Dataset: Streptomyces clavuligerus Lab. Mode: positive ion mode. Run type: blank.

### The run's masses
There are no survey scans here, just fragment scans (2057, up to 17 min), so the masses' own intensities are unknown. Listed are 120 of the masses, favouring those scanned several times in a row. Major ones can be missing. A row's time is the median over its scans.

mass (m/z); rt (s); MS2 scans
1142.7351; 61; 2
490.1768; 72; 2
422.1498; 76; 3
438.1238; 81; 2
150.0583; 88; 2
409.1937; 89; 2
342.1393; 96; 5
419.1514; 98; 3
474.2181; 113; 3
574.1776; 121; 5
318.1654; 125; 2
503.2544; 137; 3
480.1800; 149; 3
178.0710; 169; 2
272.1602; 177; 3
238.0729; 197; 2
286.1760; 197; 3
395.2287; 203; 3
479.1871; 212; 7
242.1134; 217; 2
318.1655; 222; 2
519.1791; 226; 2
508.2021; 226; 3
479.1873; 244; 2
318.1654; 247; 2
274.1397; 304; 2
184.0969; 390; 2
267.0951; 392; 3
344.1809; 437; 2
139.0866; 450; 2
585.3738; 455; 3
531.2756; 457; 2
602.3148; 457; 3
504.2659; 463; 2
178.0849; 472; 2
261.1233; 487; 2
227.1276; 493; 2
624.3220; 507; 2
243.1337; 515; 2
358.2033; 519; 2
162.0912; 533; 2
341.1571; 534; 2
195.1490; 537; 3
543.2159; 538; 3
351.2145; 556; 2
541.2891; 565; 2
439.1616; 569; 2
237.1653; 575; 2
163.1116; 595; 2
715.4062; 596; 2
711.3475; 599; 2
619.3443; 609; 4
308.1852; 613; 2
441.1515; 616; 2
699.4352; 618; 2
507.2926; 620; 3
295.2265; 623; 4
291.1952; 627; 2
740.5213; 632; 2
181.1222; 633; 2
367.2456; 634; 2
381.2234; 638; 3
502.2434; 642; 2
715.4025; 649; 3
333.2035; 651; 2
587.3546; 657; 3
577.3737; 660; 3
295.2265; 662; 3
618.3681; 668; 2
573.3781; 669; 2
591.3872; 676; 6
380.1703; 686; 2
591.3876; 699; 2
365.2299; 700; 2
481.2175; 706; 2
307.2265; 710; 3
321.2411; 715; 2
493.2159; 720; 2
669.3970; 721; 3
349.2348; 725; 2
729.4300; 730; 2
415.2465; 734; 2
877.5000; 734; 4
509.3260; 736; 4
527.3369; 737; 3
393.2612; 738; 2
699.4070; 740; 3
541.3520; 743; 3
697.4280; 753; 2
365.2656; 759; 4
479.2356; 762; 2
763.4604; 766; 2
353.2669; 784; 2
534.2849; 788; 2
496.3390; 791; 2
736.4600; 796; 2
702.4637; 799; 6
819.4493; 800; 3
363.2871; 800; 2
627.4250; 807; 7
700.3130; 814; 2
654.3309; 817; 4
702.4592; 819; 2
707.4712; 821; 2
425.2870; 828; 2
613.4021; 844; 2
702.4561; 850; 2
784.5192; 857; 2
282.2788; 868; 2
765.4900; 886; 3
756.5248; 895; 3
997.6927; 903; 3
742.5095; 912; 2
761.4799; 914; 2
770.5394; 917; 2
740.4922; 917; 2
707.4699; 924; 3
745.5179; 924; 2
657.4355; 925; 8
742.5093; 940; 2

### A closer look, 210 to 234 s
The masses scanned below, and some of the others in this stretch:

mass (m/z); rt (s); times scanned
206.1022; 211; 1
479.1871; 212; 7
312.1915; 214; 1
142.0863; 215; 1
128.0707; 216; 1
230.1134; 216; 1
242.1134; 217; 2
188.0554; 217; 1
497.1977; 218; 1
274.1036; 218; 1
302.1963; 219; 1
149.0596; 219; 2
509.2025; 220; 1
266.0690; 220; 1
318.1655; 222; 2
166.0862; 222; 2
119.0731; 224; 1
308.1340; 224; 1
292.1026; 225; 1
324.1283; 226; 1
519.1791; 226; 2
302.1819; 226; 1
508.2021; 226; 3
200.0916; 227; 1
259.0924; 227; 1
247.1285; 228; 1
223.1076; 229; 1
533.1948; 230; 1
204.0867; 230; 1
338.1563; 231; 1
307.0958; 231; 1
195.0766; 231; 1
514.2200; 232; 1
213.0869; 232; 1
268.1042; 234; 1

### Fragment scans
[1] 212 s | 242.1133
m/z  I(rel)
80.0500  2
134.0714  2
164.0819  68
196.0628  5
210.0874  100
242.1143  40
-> Ion C10H16N3O4+, likely [M+H]+ of C10H15N3O4; structure open.
Assigned peaks:
  164.0819 C8H10N3O+ loss of C2H6O3
  210.0874 C9H12N3O3+ loss of CH4O
  242.1143 C10H16N3O4+ (precursor)

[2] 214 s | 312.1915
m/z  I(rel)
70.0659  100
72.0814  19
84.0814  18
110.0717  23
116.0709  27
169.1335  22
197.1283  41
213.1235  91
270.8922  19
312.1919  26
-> Formula C15H25N3O4, ion [M+H]+. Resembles Val-pro-pro (CC(C)C(N)C(=O)N1CCCC1C(=O)N1CCCC1C(=O)O) but not peak for peak; possibly an isomer. Class: Polypeptides.
Assigned peaks:
  70.0659 C4H8N+
  72.0814 C4H10N+
  116.0709 C5H10NO2+ loss of C10H16N2O2
  169.1335 C9H17N2O+ loss of C6H9NO3
  197.1283 C10H17N2O2+ loss of C5H9NO2
  213.1235 C10H17N2O3+ loss of C5H9NO
  312.1919 C15H26N3O4+ (precursor)

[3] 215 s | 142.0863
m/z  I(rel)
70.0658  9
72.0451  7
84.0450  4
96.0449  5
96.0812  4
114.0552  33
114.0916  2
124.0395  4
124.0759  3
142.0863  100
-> Composition C7H12NO2+; not identified further.
Assigned peaks:
  70.0658 C4H8N+ loss of C3H4O2
  72.0451 C3H6NO+ loss of C4H6O
  84.0450 C4H6NO+ loss of C3H6O
  96.0449 C5H6NO+ loss of C2H6O
  96.0812 C6H10N+ loss of CH2O2
  114.0552 C5H8NO2+ loss of C2H4
  114.0916 C6H12NO+ loss of CO
  124.0759 C7H10NO+ loss of H2O
  142.0863 C7H12NO2+ (precursor)

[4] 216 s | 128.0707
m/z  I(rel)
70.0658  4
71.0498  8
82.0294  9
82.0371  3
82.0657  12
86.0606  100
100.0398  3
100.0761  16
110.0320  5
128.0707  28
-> Composition C6H10NO2+; not identified further.
Assigned peaks:
  71.0498 C4H7O+ loss of C2H3NO
  82.0294 C4H4NO+ loss of C2H6O
  82.0657 C5H8N+ loss of CH2O2
  86.0606 C4H8NO+ loss of C2H2O
  100.0761 C5H10NO+ loss of CO
  128.0707 C6H10NO2+ (precursor)

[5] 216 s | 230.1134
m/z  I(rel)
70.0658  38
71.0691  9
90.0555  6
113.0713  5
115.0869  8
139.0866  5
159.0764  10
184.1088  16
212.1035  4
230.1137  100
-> Composition C9H16N3O4+; not identified further. Class: Carboxylic acids and derivatives.
Assigned peaks:
  70.0658 C4H8N+ loss of C5H8N2O4
  90.0555 C3H8NO2+ loss of C6H8N2O2
  113.0713 C5H9N2O+ loss of C4H7NO3
  115.0869 C5H11N2O+ loss of C4H5NO3
  139.0866 C7H11N2O+ loss of C2H5NO3
  159.0764 C6H11N2O3+ loss of C3H5NO
  184.1088 C8H14N3O2+ loss of CH2O2
  212.1035 C9H14N3O3+ loss of H2O
  230.1137 C9H16N3O4+ (precursor)

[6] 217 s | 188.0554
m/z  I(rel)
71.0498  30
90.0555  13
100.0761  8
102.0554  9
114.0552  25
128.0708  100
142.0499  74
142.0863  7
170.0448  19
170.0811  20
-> Composition C7H10NO5+; not identified further. Class: Carboxylic acids and derivatives.
Possible structures for C7H9NO5 [M+H]+ (probability):
  0.21 Macpca, O=C(O)CC(=O)NC1(C(=O)O)CC1
  0.79 none of these
Assigned peaks:
  71.0498 C4H7O+ loss of C3H3NO4
  90.0555 C3H8NO2+ loss of C4H2O3
  100.0761 C5H10NO+ loss of C2O4
  102.0554 C4H8NO2+ loss of C3H2O3
  114.0552 C5H8NO2+ loss of C2H2O3
  142.0499 C6H8NO3+ loss of CH2O2
  170.0448 C7H8NO4+ loss of H2O

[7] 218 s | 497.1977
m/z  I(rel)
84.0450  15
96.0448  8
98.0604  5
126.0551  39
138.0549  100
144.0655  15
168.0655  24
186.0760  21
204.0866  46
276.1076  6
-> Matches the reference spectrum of (NAG)(NAM)-None. Formula C19H32N2O13, ion [M+H]+, structure CC(=O)NC1C(OC2C(CO)OC(O)C(NC(C)=O)C2OC(C)C(=O)O)OC(CO)C(O)C1O. Belongs to Organic oxygen compounds / Organooxygen compounds.
Assigned peaks:
  84.0450 C4H6NO+
  98.0604 C5H8NO+
  126.0551 C6H8NO2+
  138.0549 C7H8NO2+
  144.0655 C6H10NO3+
  168.0655 C8H10NO3+
  186.0760 C8H12NO4+
  204.0866 C8H14NO5+ HexNAc oxonium
  276.1076 C11H18NO7+ from *C1C(CO)OC(O)C(NC(C)=O)C1OC(C)C(=O)O

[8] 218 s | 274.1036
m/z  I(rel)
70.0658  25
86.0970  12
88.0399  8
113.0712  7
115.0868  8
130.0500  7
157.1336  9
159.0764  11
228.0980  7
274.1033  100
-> Best ion formula, uncertain: C10H16N3O6+.
Assigned peaks:
  70.0658 C4H8N+
  86.0970 C5H12N+ loss of C5H4N2O6
  88.0399 C3H6NO2+ loss of C7H10N2O4
  113.0712 C5H9N2O+ loss of C5H7NO5
  115.0868 C5H11N2O+ loss of C5H5NO5
  130.0500 C5H8NO3+ loss of C5H8N2O3
  159.0764 C6H11N2O3+ loss of C4H5NO3
  228.0980 C9H14N3O4+ loss of CH2O2
  274.1033 C10H16N3O6+ (precursor)

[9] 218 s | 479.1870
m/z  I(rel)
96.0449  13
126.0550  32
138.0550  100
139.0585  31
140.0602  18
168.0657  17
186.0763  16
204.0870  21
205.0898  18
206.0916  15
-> [M+H-H2O]+ of C19H32N2O13; probably (NAG)(NAM)-None, CC(=O)NC1C(OC2C(CO)OC(O)C(NC(C)=O)C2OC(C)C(=O)O)OC(CO)C(O)C1O or a near isomer. Class: Organooxygen compounds.
Possible structures (probability):
  0.14 (NAG)(NAM)-None, CC(=O)NC1C(OC2C(CO)OC(O)C(NC(C)=O)C2OC(C)C(=O)O)OC(CO)C(O)C1O as [M+H-H2O]+
  0.04 (NAG)(anNAM)-None, CC(=O)NC1C(OC2C3COC(O3)C(NC(C)=O)C2OC(C)C(=O)O)OC(CO)C(O)C1O as [M+H]+
  0.82 none of these
Assigned peaks:
  96.0449 C5H6NO+
  126.0550 C6H8NO2+
  138.0550 C7H8NO2+
  168.0657 C8H10NO3+
  186.0763 C8H12NO4+
  204.0870 C8H14NO5+
  205.0898 C15H11N+•

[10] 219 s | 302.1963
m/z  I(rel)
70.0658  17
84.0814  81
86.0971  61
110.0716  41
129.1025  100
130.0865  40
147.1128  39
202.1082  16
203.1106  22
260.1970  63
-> Best ion formula, uncertain: C15H28NO5+.

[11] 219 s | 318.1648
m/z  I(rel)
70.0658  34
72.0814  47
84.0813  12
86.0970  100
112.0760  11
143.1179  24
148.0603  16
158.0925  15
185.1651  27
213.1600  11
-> Ion C13H24N3O6+, likely [M+H]+ of C13H23N3O6; structure open. Class: Polypeptides.
Assigned peaks:
  70.0658 C4H8N+
  72.0814 C4H10N+
  84.0813 C5H10N+
  86.0970 C5H12N+
  112.0760 C6H10NO+
  143.1179 C7H15N2O+ loss of C6H9NO5
  148.0603 C5H10NO4+ loss of C8H14N2O2
  158.0925 C6H12N3O2+ loss of C7H12O4
  185.1651 C10H21N2O+ loss of C3H3NO5
  213.1600 C11H21N2O2+ loss of C2H3NO4

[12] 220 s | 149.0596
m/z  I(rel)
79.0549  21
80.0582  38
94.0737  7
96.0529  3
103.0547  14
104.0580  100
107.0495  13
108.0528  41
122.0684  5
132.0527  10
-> Ion C9H9O2+, likely [M+H]+ of C9H8O2; structure open. Some main peaks are unassigned, so the spectrum may be mixed.

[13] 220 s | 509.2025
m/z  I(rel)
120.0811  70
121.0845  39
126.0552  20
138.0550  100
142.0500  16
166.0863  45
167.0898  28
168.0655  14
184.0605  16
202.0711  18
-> Small ions: 168.0655 C8H10NO3+, 142.0500 C6H8NO3+, 138.0550 C7H8NO2+, 126.0552 C6H8NO2+, 120.0811 C8H10N+. Formula candidates: C26H29N4O7+ 0.12.

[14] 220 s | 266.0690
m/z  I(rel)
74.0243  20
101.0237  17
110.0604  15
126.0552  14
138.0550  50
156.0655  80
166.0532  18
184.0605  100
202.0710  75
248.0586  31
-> Composition C9H16NO6S+; not identified further. Class: Carboxylic acids and derivatives.
Assigned peaks:
  74.0243 C2H4NO2+ loss of C7H12O4S
  101.0237 C4H5O3+ loss of C5H11NO3S
  110.0604 C6H8NO+ loss of C3H8O5S
  126.0552 C6H8NO2+ loss of C3H8O4S
  138.0550 C7H8NO2+
  156.0655 C7H10NO3+ loss of C2H6O3S
  166.0532 C5H12NO3S+ loss of C4H4O3
  184.0605 C8H10NO4+
  202.0710 C8H12NO5+ loss of CH4OS
  248.0586 C9H14NO5S+ loss of H2O

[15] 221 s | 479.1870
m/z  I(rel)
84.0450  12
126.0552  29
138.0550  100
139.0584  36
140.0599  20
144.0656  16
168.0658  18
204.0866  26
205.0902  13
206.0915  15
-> [M+H-H2O]+ of C19H32N2O13; probably (NAG)(NAM)-None, CC(=O)NC1C(OC2C(CO)OC(O)C(NC(C)=O)C2OC(C)C(=O)O)OC(CO)C(O)C1O or a near isomer. Class: Organooxygen compounds.
Possible structures (probability):
  0.14 (NAG)(NAM)-None, CC(=O)NC1C(OC2C(CO)OC(O)C(NC(C)=O)C2OC(C)C(=O)O)OC(CO)C(O)C1O as [M+H-H2O]+
  0.04 (NAG)(anNAM)-None, CC(=O)NC1C(OC2C3COC(O3)C(NC(C)=O)C2OC(C)C(=O)O)OC(CO)C(O)C1O as [M+H]+
  0.82 none of these
Assigned peaks:
  84.0450 C4H6NO+
  126.0552 C6H8NO2+
  138.0550 C7H8NO2+
  144.0656 C6H10NO3+
  168.0658 C8H10NO3+
  204.0866 C8H14NO5+

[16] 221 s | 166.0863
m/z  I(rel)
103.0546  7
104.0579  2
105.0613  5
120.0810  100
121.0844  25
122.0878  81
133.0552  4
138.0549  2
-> [M+H]+ of C9H11NO2: Phenylalanine, NC(Cc1ccccc1)C(=O)O. Some main peaks are unassigned, so the spectrum may be mixed.

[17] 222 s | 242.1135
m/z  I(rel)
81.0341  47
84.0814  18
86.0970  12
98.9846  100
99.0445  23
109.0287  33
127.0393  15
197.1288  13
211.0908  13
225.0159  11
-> Best ion formula, uncertain: C10H16N3O4+.
Assigned peaks:
  81.0341 C5H5O+ loss of C5H11N3O3
  84.0814 C5H10N+ loss of C5H6N2O4
  86.0970 C5H12N+ loss of C5H4N2O4
  99.0445 C5H7O2+ loss of C5H9N3O2
  109.0287 C6H5O2+ loss of C4H11N3O2
  127.0393 C6H7O3+ loss of C4H9N3O

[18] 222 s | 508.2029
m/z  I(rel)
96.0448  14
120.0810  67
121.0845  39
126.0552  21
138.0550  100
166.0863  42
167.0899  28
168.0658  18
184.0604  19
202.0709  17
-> Best ion formula, uncertain: C21H34NO13+.
Assigned peaks:
  96.0448 C5H6NO+
  120.0810 C8H10N+
  126.0552 C6H8NO2+
  138.0550 C7H8NO2+
  166.0863 C9H12NO2+
  168.0658 C8H10NO3+
  184.0604 C8H10NO4+
  202.0709 C8H12NO5+

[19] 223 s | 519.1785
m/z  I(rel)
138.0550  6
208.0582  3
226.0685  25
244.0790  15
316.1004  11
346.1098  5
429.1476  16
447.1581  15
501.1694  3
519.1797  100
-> [M+Na]+ of C19H32N2O13, probably (NAG)(NAM)-None, CC(=O)NC1C(OC2C(CO)OC(O)C(NC(C)=O)C2OC(C)C(=O)O)OC(CO)C(O)C1O. Class: Organooxygen compounds.
Possible structures for C19H32N2O13 [M+Na]+ (probability):
  0.75 (NAG)(NAM)-None, CC(=O)NC1C(OC2C(CO)OC(O)C(NC(C)=O)C2OC(C)C(=O)O)OC(CO)C(O)C1O
  0.10 CC(=O)NC(C=O)C(OC(C)C(=O)O)C(OC1OC(CO)C(O)C(O)C1NC(C)=O)C(O)CO
  0.03 beta-MurNAc-(1->4)-GlcpNAc, CC(=O)NC1C(O)OC(CO)C(OC2OC(CO)C(O)C(OC(C)C(=O)O)C2NC(C)=O)C1O
  0.12 none of these
Assigned peaks:
  138.0550 C7H8NO2+
  208.0582 C8H11NNaO4+
  226.0685 C8H13NNaO5+
  244.0790 C8H15NNaO6+
  316.1004 C11H19NNaO8+
  429.1476 C16H26N2NaO10+ loss of C3H6O3
  447.1581 C16H28N2NaO11+ loss of C3H4O2
  501.1694 C19H30N2NaO12+ loss of H2O
  519.1797 C19H32N2NaO13+ (precursor)

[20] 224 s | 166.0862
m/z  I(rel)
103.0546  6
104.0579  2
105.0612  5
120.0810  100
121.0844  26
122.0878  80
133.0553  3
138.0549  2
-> [M+H]+ of C9H11NO2: Phenylalanine, NC(Cc1ccccc1)C(=O)O. Some main peaks are unassigned, so the spectrum may be mixed.

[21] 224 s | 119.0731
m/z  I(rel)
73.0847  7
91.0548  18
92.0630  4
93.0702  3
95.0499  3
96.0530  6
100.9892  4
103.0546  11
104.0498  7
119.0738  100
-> Mass differences fit HCN to 92.0630. Small ions: 104.0498 C7H6N+, 103.0546 C8H7+, 91.0548 C7H7+.

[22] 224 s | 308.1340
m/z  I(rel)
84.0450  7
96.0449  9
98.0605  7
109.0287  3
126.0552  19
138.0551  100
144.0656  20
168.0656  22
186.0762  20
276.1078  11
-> Tentatively COC1OC(CO)C(O)C(OC(C)C(=O)O)C1NC(C)=O or a related isomer (C12H21NO8, [M+H]+). Class: Organooxygen compounds.
Possible structures for C12H21NO8 [M+H]+ (probability):
  0.29 COC1OC(CO)C(O)C(OC(C)C(=O)O)C1NC(C)=O
  0.71 none of these
Assigned peaks:
  84.0450 C4H6NO+
  96.0449 C5H6NO+
  98.0605 C5H8NO+
  126.0552 C6H8NO2+ loss of C6H14O6
  138.0551 C7H8NO2+
  144.0656 C6H10NO3+ loss of C6H12O5
  168.0656 C8H10NO3+
  186.0762 C8H12NO4+ loss of C4H10O4
  276.1078 C11H18NO7+ loss of CH4O

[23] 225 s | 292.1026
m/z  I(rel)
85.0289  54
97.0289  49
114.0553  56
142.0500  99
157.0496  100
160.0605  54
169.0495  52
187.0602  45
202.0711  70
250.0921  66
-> Composition C11H18NO8+; not identified further.
Assigned peaks:
  85.0289 C4H5O2+
  97.0289 C5H5O2+ loss of C6H13NO6
  114.0553 C5H8NO2+ loss of C6H10O6
  142.0500 C6H8NO3+ loss of C5H10O5
  157.0496 C7H9O4+ loss of C4H9NO4
  160.0605 C6H10NO4+ loss of C5H8O4
  169.0495 C8H9O4+ loss of C3H9NO4
  187.0602 C8H11O5+ loss of C3H7NO3
  202.0711 C8H12NO5+ loss of C3H6O3
  250.0921 C9H16NO7+ loss of C2H2O

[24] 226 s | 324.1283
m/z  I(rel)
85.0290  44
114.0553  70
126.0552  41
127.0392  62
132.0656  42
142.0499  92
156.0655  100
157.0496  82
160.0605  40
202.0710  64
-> Best ion formula, uncertain: C12H22NO9+.
Assigned peaks:
  85.0290 C4H5O2+
  114.0553 C5H8NO2+
  126.0552 C6H8NO2+ loss of C6H14O7
  127.0392 C6H7O3+ loss of C6H15NO6
  132.0656 C5H10NO3+ loss of C7H12O6
  142.0499 C6H8NO3+ loss of C6H14O6
  156.0655 C7H10NO3+ loss of C5H12O6
  157.0496 C7H9O4+ loss of C5H13NO5
  160.0605 C6H10NO4+ loss of C6H12O5
  202.0710 C8H12NO5+ loss of C4H10O4

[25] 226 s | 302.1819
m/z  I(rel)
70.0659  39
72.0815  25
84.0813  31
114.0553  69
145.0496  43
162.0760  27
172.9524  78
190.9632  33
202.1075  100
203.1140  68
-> Ion C12H24N5O4+, likely [M+H]+ of C12H23N5O4; structure open. Class: Carboxylic acids and derivatives.
Assigned peaks:
  70.0659 C4H8N+
  72.0815 C4H10N+
  84.0813 C5H10N+
  114.0553 C5H8NO2+ loss of C7H16N4O2
  145.0496 C6H9O4+ loss of C6H15N5
  162.0760 C6H12NO4+ loss of C6H12N4
  202.1075 C9H16NO4+ loss of C3H8N4
  203.1140 C7H15N4O3+ loss of C5H9NO

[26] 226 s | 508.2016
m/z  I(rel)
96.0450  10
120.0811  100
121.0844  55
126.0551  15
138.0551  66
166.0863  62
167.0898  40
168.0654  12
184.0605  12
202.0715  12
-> Best ion formula, uncertain: C21H34NO13+.
Assigned peaks:
  96.0450 C5H6NO+
  120.0811 C8H10N+
  126.0551 C6H8NO2+
  138.0551 C7H8NO2+
  166.0863 C9H12NO2+
  168.0654 C8H10NO3+
  184.0605 C8H10NO4+
  202.0715 C8H12NO5+

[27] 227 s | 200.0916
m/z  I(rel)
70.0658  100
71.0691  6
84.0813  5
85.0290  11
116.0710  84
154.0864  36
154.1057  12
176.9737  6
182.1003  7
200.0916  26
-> Ion C9H14NO4+, likely [M+H]+ of C9H13NO4; structure open. Class: Carboxylic acids and derivatives.
Possible structures for C9H13NO4 [M+H]+ (probability):
  0.14 1-(3-oxobutanoyl)pyrrolidine-2-carboxylic acid, CC(=O)CC(=O)N1CCCC1C(=O)O (in silico)
  0.06 1-(4-oxobutanoyl)pyrrolidine-2-carboxylic acid, O=CCCC(=O)N1CCCC1C(=O)O
  0.06 (2-oxo-2-pyrrolidin-2-ylacetyl) propanoate, CCC(=O)OC(=O)C(=O)C1CCCN1
  0.74 none of these
Assigned peaks:
  70.0658 C4H8N+ loss of C5H6O4
  84.0813 C5H10N+ loss of C4H4O4
  85.0290 C4H5O2+ loss of C5H9NO2
  116.0710 C5H10NO2+ loss of C4H4O2
  154.0864 C8H12NO2+ loss of CH2O2
  200.0916 C9H14NO4+ (precursor)

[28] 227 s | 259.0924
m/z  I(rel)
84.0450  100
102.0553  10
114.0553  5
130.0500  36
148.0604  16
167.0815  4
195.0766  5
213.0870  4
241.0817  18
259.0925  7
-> Tentatively Glu-glu, NC(CCC(=O)O)C(=O)NC(CCC(=O)O)C(=O)O or a related isomer (C10H16N2O7, [M+H-H2O]+). Class: Carboxylic acids and derivatives.
Assigned peaks:
  84.0450 C4H6NO+ loss of C6H9NO5
  102.0553 C4H8NO2+ loss of C6H7NO4
  114.0553 C5H8NO2+ loss of C5H7NO4
  130.0500 C5H8NO3+ loss of C5H7NO3
  148.0604 C5H10NO4+ loss of C5H5NO2
  195.0766 C9H11N2O3+ loss of CH2O2 + H2O
  213.0870 C9H13N2O4+ loss of CH2O2
  241.0817 C10H13N2O5+ loss of H2O
  259.0925 C10H15N2O6+ (precursor)

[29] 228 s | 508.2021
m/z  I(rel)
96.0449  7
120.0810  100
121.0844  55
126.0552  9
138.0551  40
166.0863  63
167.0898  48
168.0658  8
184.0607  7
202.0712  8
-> Best ion formula, uncertain: C21H34NO13+.
Assigned peaks:
  96.0449 C5H6NO+
  120.0810 C8H10N+
  126.0552 C6H8NO2+
  138.0551 C7H8NO2+
  166.0863 C9H12NO2+
  168.0658 C8H10NO3+
  184.0607 C8H10NO4+
  202.0712 C8H12NO5+

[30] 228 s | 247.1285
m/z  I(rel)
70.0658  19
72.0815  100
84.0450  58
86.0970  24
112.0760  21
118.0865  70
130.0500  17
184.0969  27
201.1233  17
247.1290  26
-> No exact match. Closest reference: gamma-Glutamylleucine, CC(C)CC(NC(=O)CCC(N)C(=O)O)C(=O)O ([M+H]+ 261.1445), shifted by -14.0157 (-CH2). So [M+H]+ of C10H18N2O5. The scaffold is a hypothesis.
Assigned peaks:
  72.0815 C4H10N+ loss of C6H9NO5
  84.0450 C4H6NO+ loss of C6H13NO4
  86.0970 C5H12N+ loss of C5H7NO5
  118.0865 C5H12NO2+ loss of C5H7NO3
  130.0500 C5H8NO3+ loss of C5H11NO2
  184.0969 C9H14NO3+ loss of CH5NO2
  247.1290 C10H19N2O5+ (precursor)

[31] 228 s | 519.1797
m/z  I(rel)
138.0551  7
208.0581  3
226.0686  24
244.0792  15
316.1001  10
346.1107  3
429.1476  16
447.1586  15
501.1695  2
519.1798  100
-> [M+Na]+ of C19H32N2O13, probably (NAG)(NAM)-None, CC(=O)NC1C(OC2C(CO)OC(O)C(NC(C)=O)C2OC(C)C(=O)O)OC(CO)C(O)C1O. Class: Organooxygen compounds.
Possible structures for C19H32N2O13 [M+Na]+ (probability):
  0.75 (NAG)(NAM)-None, CC(=O)NC1C(OC2C(CO)OC(O)C(NC(C)=O)C2OC(C)C(=O)O)OC(CO)C(O)C1O
  0.10 CC(=O)NC(C=O)C(OC(C)C(=O)O)C(OC1OC(CO)C(O)C(O)C1NC(C)=O)C(O)CO
  0.03 beta-MurNAc-(1->4)-GlcpNAc, CC(=O)NC1C(O)OC(CO)C(OC2OC(CO)C(O)C(OC(C)C(=O)O)C2NC(C)=O)C1O
  0.12 none of these
Assigned peaks:
  138.0551 C7H8NO2+
  208.0581 C8H11NNaO4+
  226.0686 C8H13NNaO5+
  244.0792 C8H15NNaO6+
  316.1001 C11H19NNaO8+
  346.1107 C12H21NNaO9+ loss of C7H11NO4
  429.1476 C16H26N2NaO10+ loss of C3H6O3
  447.1586 C16H28N2NaO11+ loss of C3H4O2
  501.1695 C19H30N2NaO12+ loss of H2O
  519.1798 C19H32N2NaO13+ (precursor)

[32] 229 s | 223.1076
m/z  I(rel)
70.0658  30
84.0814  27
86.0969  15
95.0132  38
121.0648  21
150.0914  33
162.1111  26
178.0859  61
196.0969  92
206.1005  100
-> Best ion formula, uncertain: C11H15N2O3+. Another ion of the same compound would help confirm this.
Assigned peaks:
  70.0658 C4H8N+ loss of C7H7NO3
  84.0814 C5H10N+ loss of C6H5NO3
  86.0969 C5H12N+ loss of C6H3NO3
  95.0132 C5H3O2+ loss of C6H12N2O
  121.0648 C8H9O+ loss of C3H6N2O2
  150.0914 C9H12NO+ loss of C2H3NO2
  178.0859 C10H12NO2+ loss of CH3NO
  196.0969 C10H14NO3+ loss of HCN

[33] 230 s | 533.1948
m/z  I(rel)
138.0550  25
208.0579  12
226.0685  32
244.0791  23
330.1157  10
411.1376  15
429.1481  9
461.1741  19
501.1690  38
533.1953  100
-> Ion C20H34N2NaO13+, likely [M+Na]+ of C20H34N2O13; structure open. Class: Organooxygen compounds.
Possible structures for C20H34N2O13 [M+Na]+ (probability):
  0.18 COC1OC(CO)C(OC2OC(CO)C(O)C(O)C2NC(C)=O)C(OC(C)C(=O)O)C1NC(C)=O (in silico)
  0.82 none of these
Assigned peaks:
  138.0550 C7H8NO2+
  208.0579 C8H11NNaO4+
  226.0685 C8H13NNaO5+
  244.0791 C8H15NNaO6+
  330.1157 C12H21NNaO8+
  411.1376 C16H24N2NaO9+ loss of C4H10O4
  429.1481 C16H26N2NaO10+ loss of C4H8O3
  461.1741 C17H30N2NaO11+ loss of C3H4O2
  501.1690 C19H30N2NaO12+ loss of CH4O
  533.1953 C20H34N2NaO13+ (precursor)

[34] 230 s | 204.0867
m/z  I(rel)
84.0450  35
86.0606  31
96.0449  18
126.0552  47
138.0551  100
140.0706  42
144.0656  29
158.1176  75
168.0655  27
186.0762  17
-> Composition C8H14NO5+; not identified further. This scan alone may not settle the call.
Assigned peaks:
  84.0450 C4H6NO+ loss of C4H8O4
  86.0606 C4H8NO+ loss of C4H6O4
  96.0449 C5H6NO+ loss of C3H8O4
  126.0552 C6H8NO2+ loss of C2H6O3
  138.0551 C7H8NO2+
  140.0706 C7H10NO2+ loss of CH2O2 + H2O
  144.0656 C6H10NO3+ loss of C2H4O2
  168.0655 C8H10NO3+ loss of 2 H2O
  186.0762 C8H12NO4+ loss of H2O

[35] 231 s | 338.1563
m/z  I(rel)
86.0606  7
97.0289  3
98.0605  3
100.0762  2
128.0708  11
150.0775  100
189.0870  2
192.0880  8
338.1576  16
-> Ion C13H20N7O4+, likely [M+H]+ of C13H19N7O4; structure open. Class: Purine nucleosides.
Assigned peaks:
  86.0606 C4H8NO+
  128.0708 C6H10NO2+
  150.0775 C6H8N5+ loss of C7H12N2O4
  192.0880 C8H10N5O+ loss of C5H10N2O3
  338.1576 C13H20N7O4+ (precursor)

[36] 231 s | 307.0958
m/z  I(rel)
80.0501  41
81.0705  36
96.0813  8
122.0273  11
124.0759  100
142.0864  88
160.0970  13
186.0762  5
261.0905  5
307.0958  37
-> Ion C11H19N2O6S+, likely [M+H]+ of C11H18N2O6S; structure open. Class: Carboxylic acids and derivatives.
Assigned peaks:
  80.0501 C5H6N+
  81.0705 C6H9+
  96.0813 C6H10N+
  122.0273 C3H8NO2S+ loss of C8H11NO4
  124.0759 C7H10NO+ loss of C4H9NO5S
  142.0864 C7H12NO2+ loss of C4H7NO4S
  160.0970 C7H14NO3+ loss of C4H5NO3S
  186.0762 C8H12NO4+ loss of C3H7NO2S
  261.0905 C10H17N2O4S+ loss of CH2O2
  307.0958 C11H19N2O6S+ (precursor)

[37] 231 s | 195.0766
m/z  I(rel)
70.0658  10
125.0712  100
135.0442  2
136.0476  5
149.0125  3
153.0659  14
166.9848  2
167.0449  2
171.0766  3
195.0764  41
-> Composition C9H11N2O3+; not identified further.
Assigned peaks:
  70.0658 C4H8N+ loss of C5H3NO3
  125.0712 C6H9N2O+ loss of C3H2O2
  153.0659 C7H9N2O2+ loss of C2H2O
  195.0764 C9H11N2O3+ (precursor)

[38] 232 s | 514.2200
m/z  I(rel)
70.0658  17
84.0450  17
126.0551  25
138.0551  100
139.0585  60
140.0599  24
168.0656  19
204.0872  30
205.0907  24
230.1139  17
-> Small ions: 168.0656 C8H10NO3+, 138.0551 C7H8NO2+, 126.0551 C6H8NO2+, 84.0450 C4H6NO+, 70.0658 C4H8N+.

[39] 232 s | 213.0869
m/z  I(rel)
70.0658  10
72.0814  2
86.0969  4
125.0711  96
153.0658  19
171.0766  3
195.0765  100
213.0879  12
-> Tentatively O=C(O)CC1NC(=O)C2CCCN2C1=O or a related isomer (C9H12N2O4, [M+H]+). Class: Carboxylic acids and derivatives.
Assigned peaks:
  70.0658 C4H8N+ loss of C5H5NO4
  125.0711 C6H9N2O+ loss of C3H4O3
  153.0658 C7H9N2O2+ loss of C2H4O2
  195.0765 C9H11N2O3+ loss of H2O
  213.0879 C9H13N2O4+ (precursor)

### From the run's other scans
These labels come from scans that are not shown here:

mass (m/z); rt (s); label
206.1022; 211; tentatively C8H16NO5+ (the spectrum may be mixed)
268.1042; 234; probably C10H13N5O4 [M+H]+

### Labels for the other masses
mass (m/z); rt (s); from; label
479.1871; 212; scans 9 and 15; likely (NAG)(NAM)-None or an isomer, C19H32N2O13 [M+H-H2O]+
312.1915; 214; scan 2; tentatively Val-pro-pro or an isomer, C15H25N3O4 [M+H]+
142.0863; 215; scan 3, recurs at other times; C7H12NO2+ (perhaps background, or a peak's tail)
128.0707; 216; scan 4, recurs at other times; C6H10NO2+ (perhaps background, or a peak's tail)
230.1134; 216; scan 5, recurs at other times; C9H16N3O4+ (perhaps background, or a peak's tail)
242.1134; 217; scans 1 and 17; probably C10H15N3O4 [M+H]+
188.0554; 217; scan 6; C7H10NO5+
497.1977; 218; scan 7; putatively (NAG)(NAM)-None, C19H32N2O13 [M+H]+
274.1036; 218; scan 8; tentatively C10H16N3O6+
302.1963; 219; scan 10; tentatively C15H28NO5+
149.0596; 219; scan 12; probably C9H8O2 [M+H]+ (the spectrum may be mixed)
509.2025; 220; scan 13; no label
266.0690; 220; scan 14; C9H16NO6S+
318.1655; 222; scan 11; probably C13H23N3O6 [M+H]+
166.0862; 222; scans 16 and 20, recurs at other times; likely Phenylalanine, C9H11NO2 [M+H]+ (the spectrum may be mixed) (perhaps background, or a peak's tail)
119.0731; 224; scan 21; no label
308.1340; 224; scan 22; tentatively COC1OC(CO)C(O)C(OC(C)C(=O)O)C1NC(C)=O or an isomer, C12H21NO8 [M+H]+
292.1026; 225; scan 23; C11H18NO8+
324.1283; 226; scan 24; tentatively C12H22NO9+
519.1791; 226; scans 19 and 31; likely (NAG)(NAM)-None, C19H32N2O13 [M+Na]+
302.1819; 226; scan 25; probably C12H23N5O4 [M+H]+
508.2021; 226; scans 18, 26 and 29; tentatively C21H34NO13+
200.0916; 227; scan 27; probably C9H13NO4 [M+H]+
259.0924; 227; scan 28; tentatively Glu-glu or an isomer, C10H16N2O7 [M+H-H2O]+
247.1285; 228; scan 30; probably C10H18N2O5 [M+H]+
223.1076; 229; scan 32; tentatively C11H15N2O3+
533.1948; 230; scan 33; probably C20H34N2O13 [M+Na]+
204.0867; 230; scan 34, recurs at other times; probably C8H14NO5+ (perhaps background, or a peak's tail)
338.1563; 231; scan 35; probably C13H19N7O4 [M+H]+
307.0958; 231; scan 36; probably C11H18N2O6S [M+H]+
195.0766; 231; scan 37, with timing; probably [M+H-H2O]+ of the molecule that gives 213.0869 (tentatively O=C(O)CC1NC(=O)C2CCCN2C1=O or an isomer)
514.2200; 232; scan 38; no label
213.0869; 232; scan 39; tentatively O=C(O)CC1NC(=O)C2CCCN2C1=O or an isomer, C9H12N2O4 [M+H]+

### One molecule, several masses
- At 232 s, 2 masses probably come from one molecule, tentatively O=C(O)CC1NC(=O)C2CCCN2C1=O or an isomer (C9H12N2O4): 213.0869 [M+H]+ and 195.0766 [M+H-H2O]+.